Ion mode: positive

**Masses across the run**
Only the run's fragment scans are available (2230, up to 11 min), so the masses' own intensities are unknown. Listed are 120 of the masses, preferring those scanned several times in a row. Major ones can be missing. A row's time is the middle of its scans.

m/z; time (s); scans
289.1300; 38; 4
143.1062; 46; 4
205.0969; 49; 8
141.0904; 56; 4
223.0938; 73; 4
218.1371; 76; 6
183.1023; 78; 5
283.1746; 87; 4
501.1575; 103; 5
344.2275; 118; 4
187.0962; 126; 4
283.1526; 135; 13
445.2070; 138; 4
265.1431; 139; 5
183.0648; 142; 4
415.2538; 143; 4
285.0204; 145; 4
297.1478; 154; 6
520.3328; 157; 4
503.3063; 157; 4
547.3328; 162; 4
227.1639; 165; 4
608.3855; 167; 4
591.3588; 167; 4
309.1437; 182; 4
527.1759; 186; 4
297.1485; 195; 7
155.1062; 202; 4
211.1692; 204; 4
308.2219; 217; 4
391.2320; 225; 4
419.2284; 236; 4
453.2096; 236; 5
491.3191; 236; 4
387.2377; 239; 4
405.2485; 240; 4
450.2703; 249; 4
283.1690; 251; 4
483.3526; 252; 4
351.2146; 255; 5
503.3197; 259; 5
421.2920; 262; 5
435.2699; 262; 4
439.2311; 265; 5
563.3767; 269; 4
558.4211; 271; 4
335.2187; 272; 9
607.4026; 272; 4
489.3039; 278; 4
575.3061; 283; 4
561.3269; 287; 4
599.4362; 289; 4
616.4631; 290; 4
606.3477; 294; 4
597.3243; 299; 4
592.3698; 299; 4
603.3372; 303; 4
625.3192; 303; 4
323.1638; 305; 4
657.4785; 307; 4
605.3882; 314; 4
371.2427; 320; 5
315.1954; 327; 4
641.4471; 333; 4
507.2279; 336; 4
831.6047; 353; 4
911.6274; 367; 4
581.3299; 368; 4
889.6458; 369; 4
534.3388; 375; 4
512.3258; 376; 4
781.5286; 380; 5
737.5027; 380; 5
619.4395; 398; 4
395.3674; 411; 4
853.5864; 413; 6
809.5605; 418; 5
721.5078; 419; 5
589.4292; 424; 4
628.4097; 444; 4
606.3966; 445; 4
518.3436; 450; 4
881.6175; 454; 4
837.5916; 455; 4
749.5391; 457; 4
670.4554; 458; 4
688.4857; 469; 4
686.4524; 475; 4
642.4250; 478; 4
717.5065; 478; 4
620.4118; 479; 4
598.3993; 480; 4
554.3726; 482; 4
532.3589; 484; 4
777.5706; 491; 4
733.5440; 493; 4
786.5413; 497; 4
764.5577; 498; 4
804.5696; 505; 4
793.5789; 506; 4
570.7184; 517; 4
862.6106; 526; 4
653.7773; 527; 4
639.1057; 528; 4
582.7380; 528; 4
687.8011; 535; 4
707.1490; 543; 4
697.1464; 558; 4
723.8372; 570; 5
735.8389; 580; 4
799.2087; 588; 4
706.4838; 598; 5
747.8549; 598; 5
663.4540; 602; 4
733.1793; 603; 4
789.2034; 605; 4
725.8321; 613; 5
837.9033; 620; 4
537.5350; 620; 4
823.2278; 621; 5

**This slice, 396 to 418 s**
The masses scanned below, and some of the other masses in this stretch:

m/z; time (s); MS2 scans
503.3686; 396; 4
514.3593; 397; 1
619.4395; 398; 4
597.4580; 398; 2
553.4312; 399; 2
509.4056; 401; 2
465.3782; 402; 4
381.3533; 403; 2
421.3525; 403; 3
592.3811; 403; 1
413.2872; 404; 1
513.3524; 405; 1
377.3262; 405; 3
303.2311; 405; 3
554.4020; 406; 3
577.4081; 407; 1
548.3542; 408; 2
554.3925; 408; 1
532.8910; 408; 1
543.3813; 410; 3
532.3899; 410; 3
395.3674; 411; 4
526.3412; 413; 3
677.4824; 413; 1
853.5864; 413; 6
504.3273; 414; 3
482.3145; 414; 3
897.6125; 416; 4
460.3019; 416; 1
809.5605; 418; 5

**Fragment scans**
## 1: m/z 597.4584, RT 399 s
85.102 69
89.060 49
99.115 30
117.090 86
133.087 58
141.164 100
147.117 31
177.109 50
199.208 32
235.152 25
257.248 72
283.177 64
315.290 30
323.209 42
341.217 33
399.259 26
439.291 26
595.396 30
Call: Tentatively CCCCCCCCCCOCC(C)OCC(C)OCC(C)OCCOCCOCCOCCOCCOCCO or a related isomer (C31H64O10, [M+H]+).

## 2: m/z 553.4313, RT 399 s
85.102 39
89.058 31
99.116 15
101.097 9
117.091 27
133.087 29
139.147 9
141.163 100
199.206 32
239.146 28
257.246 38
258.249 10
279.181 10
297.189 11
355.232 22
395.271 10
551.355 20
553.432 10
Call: Tentative composition C29H61O9+. A better scan would help confirm this.
Annotated peaks: 553.432 C29H61O9+ precursor; 355.232 C16H35O8+ loss of C13H26O; 297.189 C13H29O7+; 141.163 C10H21+; 139.147 C10H19+; 117.091 C6H13O2+; 99.116 C7H15+; 85.102 C6H13+

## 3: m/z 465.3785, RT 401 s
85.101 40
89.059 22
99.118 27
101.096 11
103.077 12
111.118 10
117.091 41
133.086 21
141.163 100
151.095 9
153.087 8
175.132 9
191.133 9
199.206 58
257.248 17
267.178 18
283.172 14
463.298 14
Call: C25H53O7+; most likely C25H52O7 as [M+H]+. No structure assigned. A better scan would help confirm this.
Ranked candidates for C25H52O7 [M+H]+: CCCCCCCCCCCCCOCCOCCOCCOCCOCCOCCO 31%; CCCCCCC(CCCCC)COCCOCCOCCOCCOCCOCCO 3%; CCCCCCCC(CCCCC)OCCOCCOCCOCCOCCOCCO 3%; something else 63%
Annotated peaks: 257.248 C16H33O2+; 175.132 C9H19O3+; 151.095 C6H15O4+; 141.163 C10H21+; 117.091 C6H13O2+; 101.096 C6H13O+; 85.101 C6H13+

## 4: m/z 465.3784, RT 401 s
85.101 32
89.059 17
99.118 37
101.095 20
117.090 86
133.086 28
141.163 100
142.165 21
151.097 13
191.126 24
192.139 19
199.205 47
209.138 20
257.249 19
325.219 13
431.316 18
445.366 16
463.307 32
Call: C25H53O7+; most likely C25H52O7 as [M+H]+. No structure assigned. A better scan would help confirm this.
Ranked candidates for C25H52O7 [M+H]+: CCCCCCCCCCCCCOCCOCCOCCOCCOCCOCCO 31%; CCCCCCC(CCCCC)COCCOCCOCCOCCOCCOCCO 3%; CCCCCCCC(CCCCC)OCCOCCOCCOCCOCCOCCO 3%; something else 63%
Annotated peaks: 209.138 C9H21O5+; 199.205 C13H27O+; 141.163 C10H21+; 117.090 C6H13O2+; 101.095 C6H13O+; 99.118 C7H15+; 85.101 C6H13+

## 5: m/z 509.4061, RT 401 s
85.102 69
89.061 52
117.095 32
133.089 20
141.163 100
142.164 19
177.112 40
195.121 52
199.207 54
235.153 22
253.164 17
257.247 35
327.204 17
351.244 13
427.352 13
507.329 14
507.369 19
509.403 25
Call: Tentative composition C27H57O8+. A better scan would help confirm this.

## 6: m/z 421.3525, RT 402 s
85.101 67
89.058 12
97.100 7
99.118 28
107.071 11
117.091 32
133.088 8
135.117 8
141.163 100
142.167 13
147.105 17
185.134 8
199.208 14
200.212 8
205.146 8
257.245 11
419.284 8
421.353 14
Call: C23H49O6+; most likely C23H48O6 as [M+H]+. No structure assigned. A better scan would help confirm this.
Annotated peaks: 421.353 C23H49O6+ precursor; 141.163 C10H21+; 135.117 C10H15+; 117.091 C6H13O2+; 85.101 C6H13+

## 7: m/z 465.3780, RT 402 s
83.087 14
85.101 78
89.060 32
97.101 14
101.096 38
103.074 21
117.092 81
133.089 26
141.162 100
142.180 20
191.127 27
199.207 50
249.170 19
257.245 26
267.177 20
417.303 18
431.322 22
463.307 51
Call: Tentative composition C25H53O7+. A better scan would help confirm this.

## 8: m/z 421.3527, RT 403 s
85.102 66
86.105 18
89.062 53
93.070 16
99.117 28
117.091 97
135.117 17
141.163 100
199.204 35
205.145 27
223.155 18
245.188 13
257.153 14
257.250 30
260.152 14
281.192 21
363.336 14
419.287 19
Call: Tentative composition C23H49O6+. A better scan would help confirm this.

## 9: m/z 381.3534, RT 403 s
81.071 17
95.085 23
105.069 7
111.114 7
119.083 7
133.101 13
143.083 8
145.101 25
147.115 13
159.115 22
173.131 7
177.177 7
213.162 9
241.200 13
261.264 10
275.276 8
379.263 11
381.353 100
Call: Small ions: 145.101 C11H13+, 133.101 C10H13+, 95.085 C7H11+.

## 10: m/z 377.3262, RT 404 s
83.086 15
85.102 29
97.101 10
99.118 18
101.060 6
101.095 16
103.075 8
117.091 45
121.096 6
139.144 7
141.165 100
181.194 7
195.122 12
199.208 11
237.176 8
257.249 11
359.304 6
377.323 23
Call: Tentative composition C21H45O5+. A better scan would help confirm this.

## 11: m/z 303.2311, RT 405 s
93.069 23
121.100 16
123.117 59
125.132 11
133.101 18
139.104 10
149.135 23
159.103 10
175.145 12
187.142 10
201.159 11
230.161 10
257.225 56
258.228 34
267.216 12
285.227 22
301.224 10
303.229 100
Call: Neutral losses: CH2O2 to 257.225. Small ions: 133.101 C10H13+, 125.132 C9H17+, 123.117 C9H15+, 121.100 C9H13+.

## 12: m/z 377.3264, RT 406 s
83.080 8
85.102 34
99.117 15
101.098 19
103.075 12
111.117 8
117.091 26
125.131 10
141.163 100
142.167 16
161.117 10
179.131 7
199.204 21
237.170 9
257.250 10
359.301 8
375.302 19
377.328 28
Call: C21H45O5+; most likely C21H44O5 as [M+H]+. No structure assigned. A better scan would help confirm this.
Ranked candidates for C21H44O5 [M+H]+: 2-[2-[2-(2-tridecoxyethoxy)ethoxy]ethoxy]ethanol, CCCCCCCCCCCCCOCCOCCOCCOCCO 10%; something else 90%
Annotated peaks: 377.328 C21H45O5+ precursor; 237.170 C11H25O5+ loss of C10H20; 161.117 C8H17O3+; 141.163 C10H21+; 117.091 C6H13O2+; 111.117 C8H15+; 103.075 C5H11O2+; 99.117 C7H15+; 85.102 C6H13+

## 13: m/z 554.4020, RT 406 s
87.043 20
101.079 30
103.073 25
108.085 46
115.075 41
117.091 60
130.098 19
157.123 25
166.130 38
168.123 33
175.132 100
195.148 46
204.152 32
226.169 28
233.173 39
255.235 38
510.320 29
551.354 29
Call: Small ions: 157.123 C9H17O2+, 117.091 C6H13O2+, 115.075 C6H11O2+.

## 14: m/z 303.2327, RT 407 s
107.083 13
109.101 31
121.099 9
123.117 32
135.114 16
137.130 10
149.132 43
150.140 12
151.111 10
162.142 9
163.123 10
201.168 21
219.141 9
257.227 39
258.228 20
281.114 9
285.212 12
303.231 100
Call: Ion formula C20H31O2+; adduct and structure open.

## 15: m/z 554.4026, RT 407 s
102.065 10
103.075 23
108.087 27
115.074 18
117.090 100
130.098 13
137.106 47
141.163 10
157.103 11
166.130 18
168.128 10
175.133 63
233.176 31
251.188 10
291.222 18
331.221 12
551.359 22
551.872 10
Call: Small ions: 141.163 C10H21+, 137.106 C8H13N2+, 103.075 C5H11O2+.

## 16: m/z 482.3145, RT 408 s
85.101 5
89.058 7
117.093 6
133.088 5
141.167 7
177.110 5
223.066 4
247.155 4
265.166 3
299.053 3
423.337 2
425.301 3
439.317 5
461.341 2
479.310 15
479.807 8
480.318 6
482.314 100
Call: Small ions: 85.101 C6H13+.

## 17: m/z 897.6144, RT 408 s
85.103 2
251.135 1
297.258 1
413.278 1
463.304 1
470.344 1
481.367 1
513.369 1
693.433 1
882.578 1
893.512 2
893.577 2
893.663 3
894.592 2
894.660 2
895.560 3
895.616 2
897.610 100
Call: Tentative composition C44H90NaO16+. This ion alone may not settle the call.

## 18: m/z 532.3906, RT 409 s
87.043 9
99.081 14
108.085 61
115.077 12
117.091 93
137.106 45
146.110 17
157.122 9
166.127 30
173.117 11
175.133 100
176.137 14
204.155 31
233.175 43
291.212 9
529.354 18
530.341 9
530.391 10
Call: Small ions: 173.117 C9H17O3+, 157.122 C9H17O2+, 117.091 C6H13O2+, 99.081 C6H11O+.

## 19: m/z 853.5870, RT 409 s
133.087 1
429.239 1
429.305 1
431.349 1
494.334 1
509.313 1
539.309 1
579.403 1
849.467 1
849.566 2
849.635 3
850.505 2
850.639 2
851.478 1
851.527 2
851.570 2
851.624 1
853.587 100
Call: Tentative composition C42H86NaO15+. This ion alone may not settle the call.

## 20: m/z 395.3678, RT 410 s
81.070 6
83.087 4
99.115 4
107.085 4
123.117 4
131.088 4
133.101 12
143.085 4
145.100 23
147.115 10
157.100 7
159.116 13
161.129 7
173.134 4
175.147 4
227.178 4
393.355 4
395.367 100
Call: Ion formula C29H47+; adduct and structure open. A better scan would help confirm this.

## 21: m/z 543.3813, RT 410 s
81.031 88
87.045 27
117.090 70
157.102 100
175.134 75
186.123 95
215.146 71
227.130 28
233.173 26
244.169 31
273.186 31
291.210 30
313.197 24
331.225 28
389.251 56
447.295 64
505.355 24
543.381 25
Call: No annotation.

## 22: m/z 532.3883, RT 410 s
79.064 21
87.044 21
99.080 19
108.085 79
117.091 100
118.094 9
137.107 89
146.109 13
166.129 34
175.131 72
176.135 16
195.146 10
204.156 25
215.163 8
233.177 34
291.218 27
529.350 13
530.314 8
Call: Small ions: 137.107 C8H13N2+, 117.091 C6H13O2+, 87.044 C4H7O2+.

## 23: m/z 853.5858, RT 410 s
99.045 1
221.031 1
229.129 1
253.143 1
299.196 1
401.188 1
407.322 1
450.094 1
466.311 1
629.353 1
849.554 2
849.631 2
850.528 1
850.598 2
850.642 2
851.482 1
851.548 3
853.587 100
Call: Tentative composition C42H86NaO15+. This ion alone may not settle the call.

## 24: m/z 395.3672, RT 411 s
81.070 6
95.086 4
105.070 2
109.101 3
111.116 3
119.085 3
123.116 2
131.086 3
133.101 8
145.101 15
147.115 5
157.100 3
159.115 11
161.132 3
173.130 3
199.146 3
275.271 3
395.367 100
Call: Tentative composition C29H47+.
Ranked candidates: Ikshusterol, CCC(CCC(C)C1CCC2C3C(O)C=C4CC(O)CCC4(C)C3CCC12C)C(C)C as [M+H-2H2O]+ 19%; Stigmast-4-ene-3,6-diol, CCC(CCC(C)C1CCC2C3CC(O)C4=CC(O)CCC4(C)C3CCC12C)C(C)C as [M+H-2H2O]+ 4%; CCC(CCC(C)C1CCC2C3C=CC4=CC=CCC4(C)C3CCC12C)C(C)C as [M+H]+ 4%; something else 73%
Annotated peaks: 395.367 C29H47+ precursor; 161.132 C12H17+; 157.100 C12H13+; 145.101 C11H13+; 133.101 C10H13+; 131.086 C10H11+; 123.116 C9H15+; 119.085 C9H11+; 111.116 C8H15+; 109.101 C8H13+; 105.070 C8H9+; 95.086 C7H11+; 81.070 C6H9+

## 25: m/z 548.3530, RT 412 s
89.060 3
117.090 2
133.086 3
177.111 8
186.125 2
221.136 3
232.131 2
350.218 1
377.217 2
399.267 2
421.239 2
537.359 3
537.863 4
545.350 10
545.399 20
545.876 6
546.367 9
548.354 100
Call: Small ions: 133.086 C6H13O3+, 89.060 C4H9O2+.

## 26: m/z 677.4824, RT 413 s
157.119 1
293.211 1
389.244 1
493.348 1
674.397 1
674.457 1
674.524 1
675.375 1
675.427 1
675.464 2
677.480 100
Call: Tentative composition C34H70NaO11+. This ion alone may not settle the call.

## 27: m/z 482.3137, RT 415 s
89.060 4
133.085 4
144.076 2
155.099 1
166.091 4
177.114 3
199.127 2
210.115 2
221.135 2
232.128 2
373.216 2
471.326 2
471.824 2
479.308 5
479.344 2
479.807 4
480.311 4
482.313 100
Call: Small ions: 144.076 C5H10N3O2+, 89.060 C4H9O2+. Often a marker: 89.060 (polyethylene glycol unit); isomers are possible.

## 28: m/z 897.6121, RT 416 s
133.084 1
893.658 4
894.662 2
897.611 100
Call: Tentative composition C44H90NaO16+. This ion alone may not settle the call.

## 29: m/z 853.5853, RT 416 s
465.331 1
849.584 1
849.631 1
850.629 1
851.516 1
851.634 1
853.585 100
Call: Tentative composition C42H86NaO15+. This ion alone may not settle the call.

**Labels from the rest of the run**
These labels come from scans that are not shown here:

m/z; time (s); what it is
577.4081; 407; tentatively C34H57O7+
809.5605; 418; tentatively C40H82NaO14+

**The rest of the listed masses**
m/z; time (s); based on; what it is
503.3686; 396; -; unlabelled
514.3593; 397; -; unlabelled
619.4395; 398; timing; probably [M+Na]+ of the molecule that gives 597.4580 (C31H64O10), usually a lab contaminant
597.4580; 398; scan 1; tentatively CCCCCCCCCCOCC(C)OCC(C)OCC(C)OCCOCCOCCOCCOCCOCCO or an isomer, C31H64O10 [M+H]+, usually a lab contaminant
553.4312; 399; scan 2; tentatively C29H61O9+, in a PEG-type series, so probably a contaminant
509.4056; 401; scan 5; tentatively C27H57O8+, in a PEG-type series, so probably a contaminant
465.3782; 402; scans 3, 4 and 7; probably C25H52O7 [M+H]+, in a PEG-type series, so probably a contaminant
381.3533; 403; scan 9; unlabelled
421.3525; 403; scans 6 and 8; probably C23H48O6 [M+H]+, in a PEG-type series, so probably a contaminant
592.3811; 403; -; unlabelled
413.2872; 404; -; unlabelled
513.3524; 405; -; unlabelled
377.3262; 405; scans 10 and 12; probably C21H44O5 [M+H]+, in a PEG-type series, so probably a contaminant
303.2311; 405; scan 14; probably C20H31O2+
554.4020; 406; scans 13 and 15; unlabelled
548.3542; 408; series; probably an ethoxylated polymer, one of a series 44.026 Da apart in neutral mass
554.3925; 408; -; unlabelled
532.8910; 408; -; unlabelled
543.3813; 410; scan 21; unlabelled
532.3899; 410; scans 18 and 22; unlabelled
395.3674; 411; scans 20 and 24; probably C29H47+
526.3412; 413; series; probably an ethoxylated polymer, one of a series 44.026 Da apart in neutral mass
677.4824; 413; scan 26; tentatively C34H70NaO11+
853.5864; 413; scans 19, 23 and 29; tentatively C42H86NaO15+
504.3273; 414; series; probably an ethoxylated polymer, one of a series 44.026 Da apart in neutral mass
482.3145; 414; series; probably an ethoxylated polymer, one of a series 44.026 Da apart in neutral mass
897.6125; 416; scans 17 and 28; tentatively C44H90NaO16+
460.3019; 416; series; probably an ethoxylated polymer, one of a series 44.026 Da apart in neutral mass

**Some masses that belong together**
- At 398 s, 2 masses probably come from one molecule, tentatively CCCCCCCCCCOCC(C)OCC(C)OCC(C)OCCOCCOCCOCCOCCOCCO or an isomer (C31H64O10), usually a lab contaminant: 597.4580 [M+H]+ and 619.4395 [M+Na]+.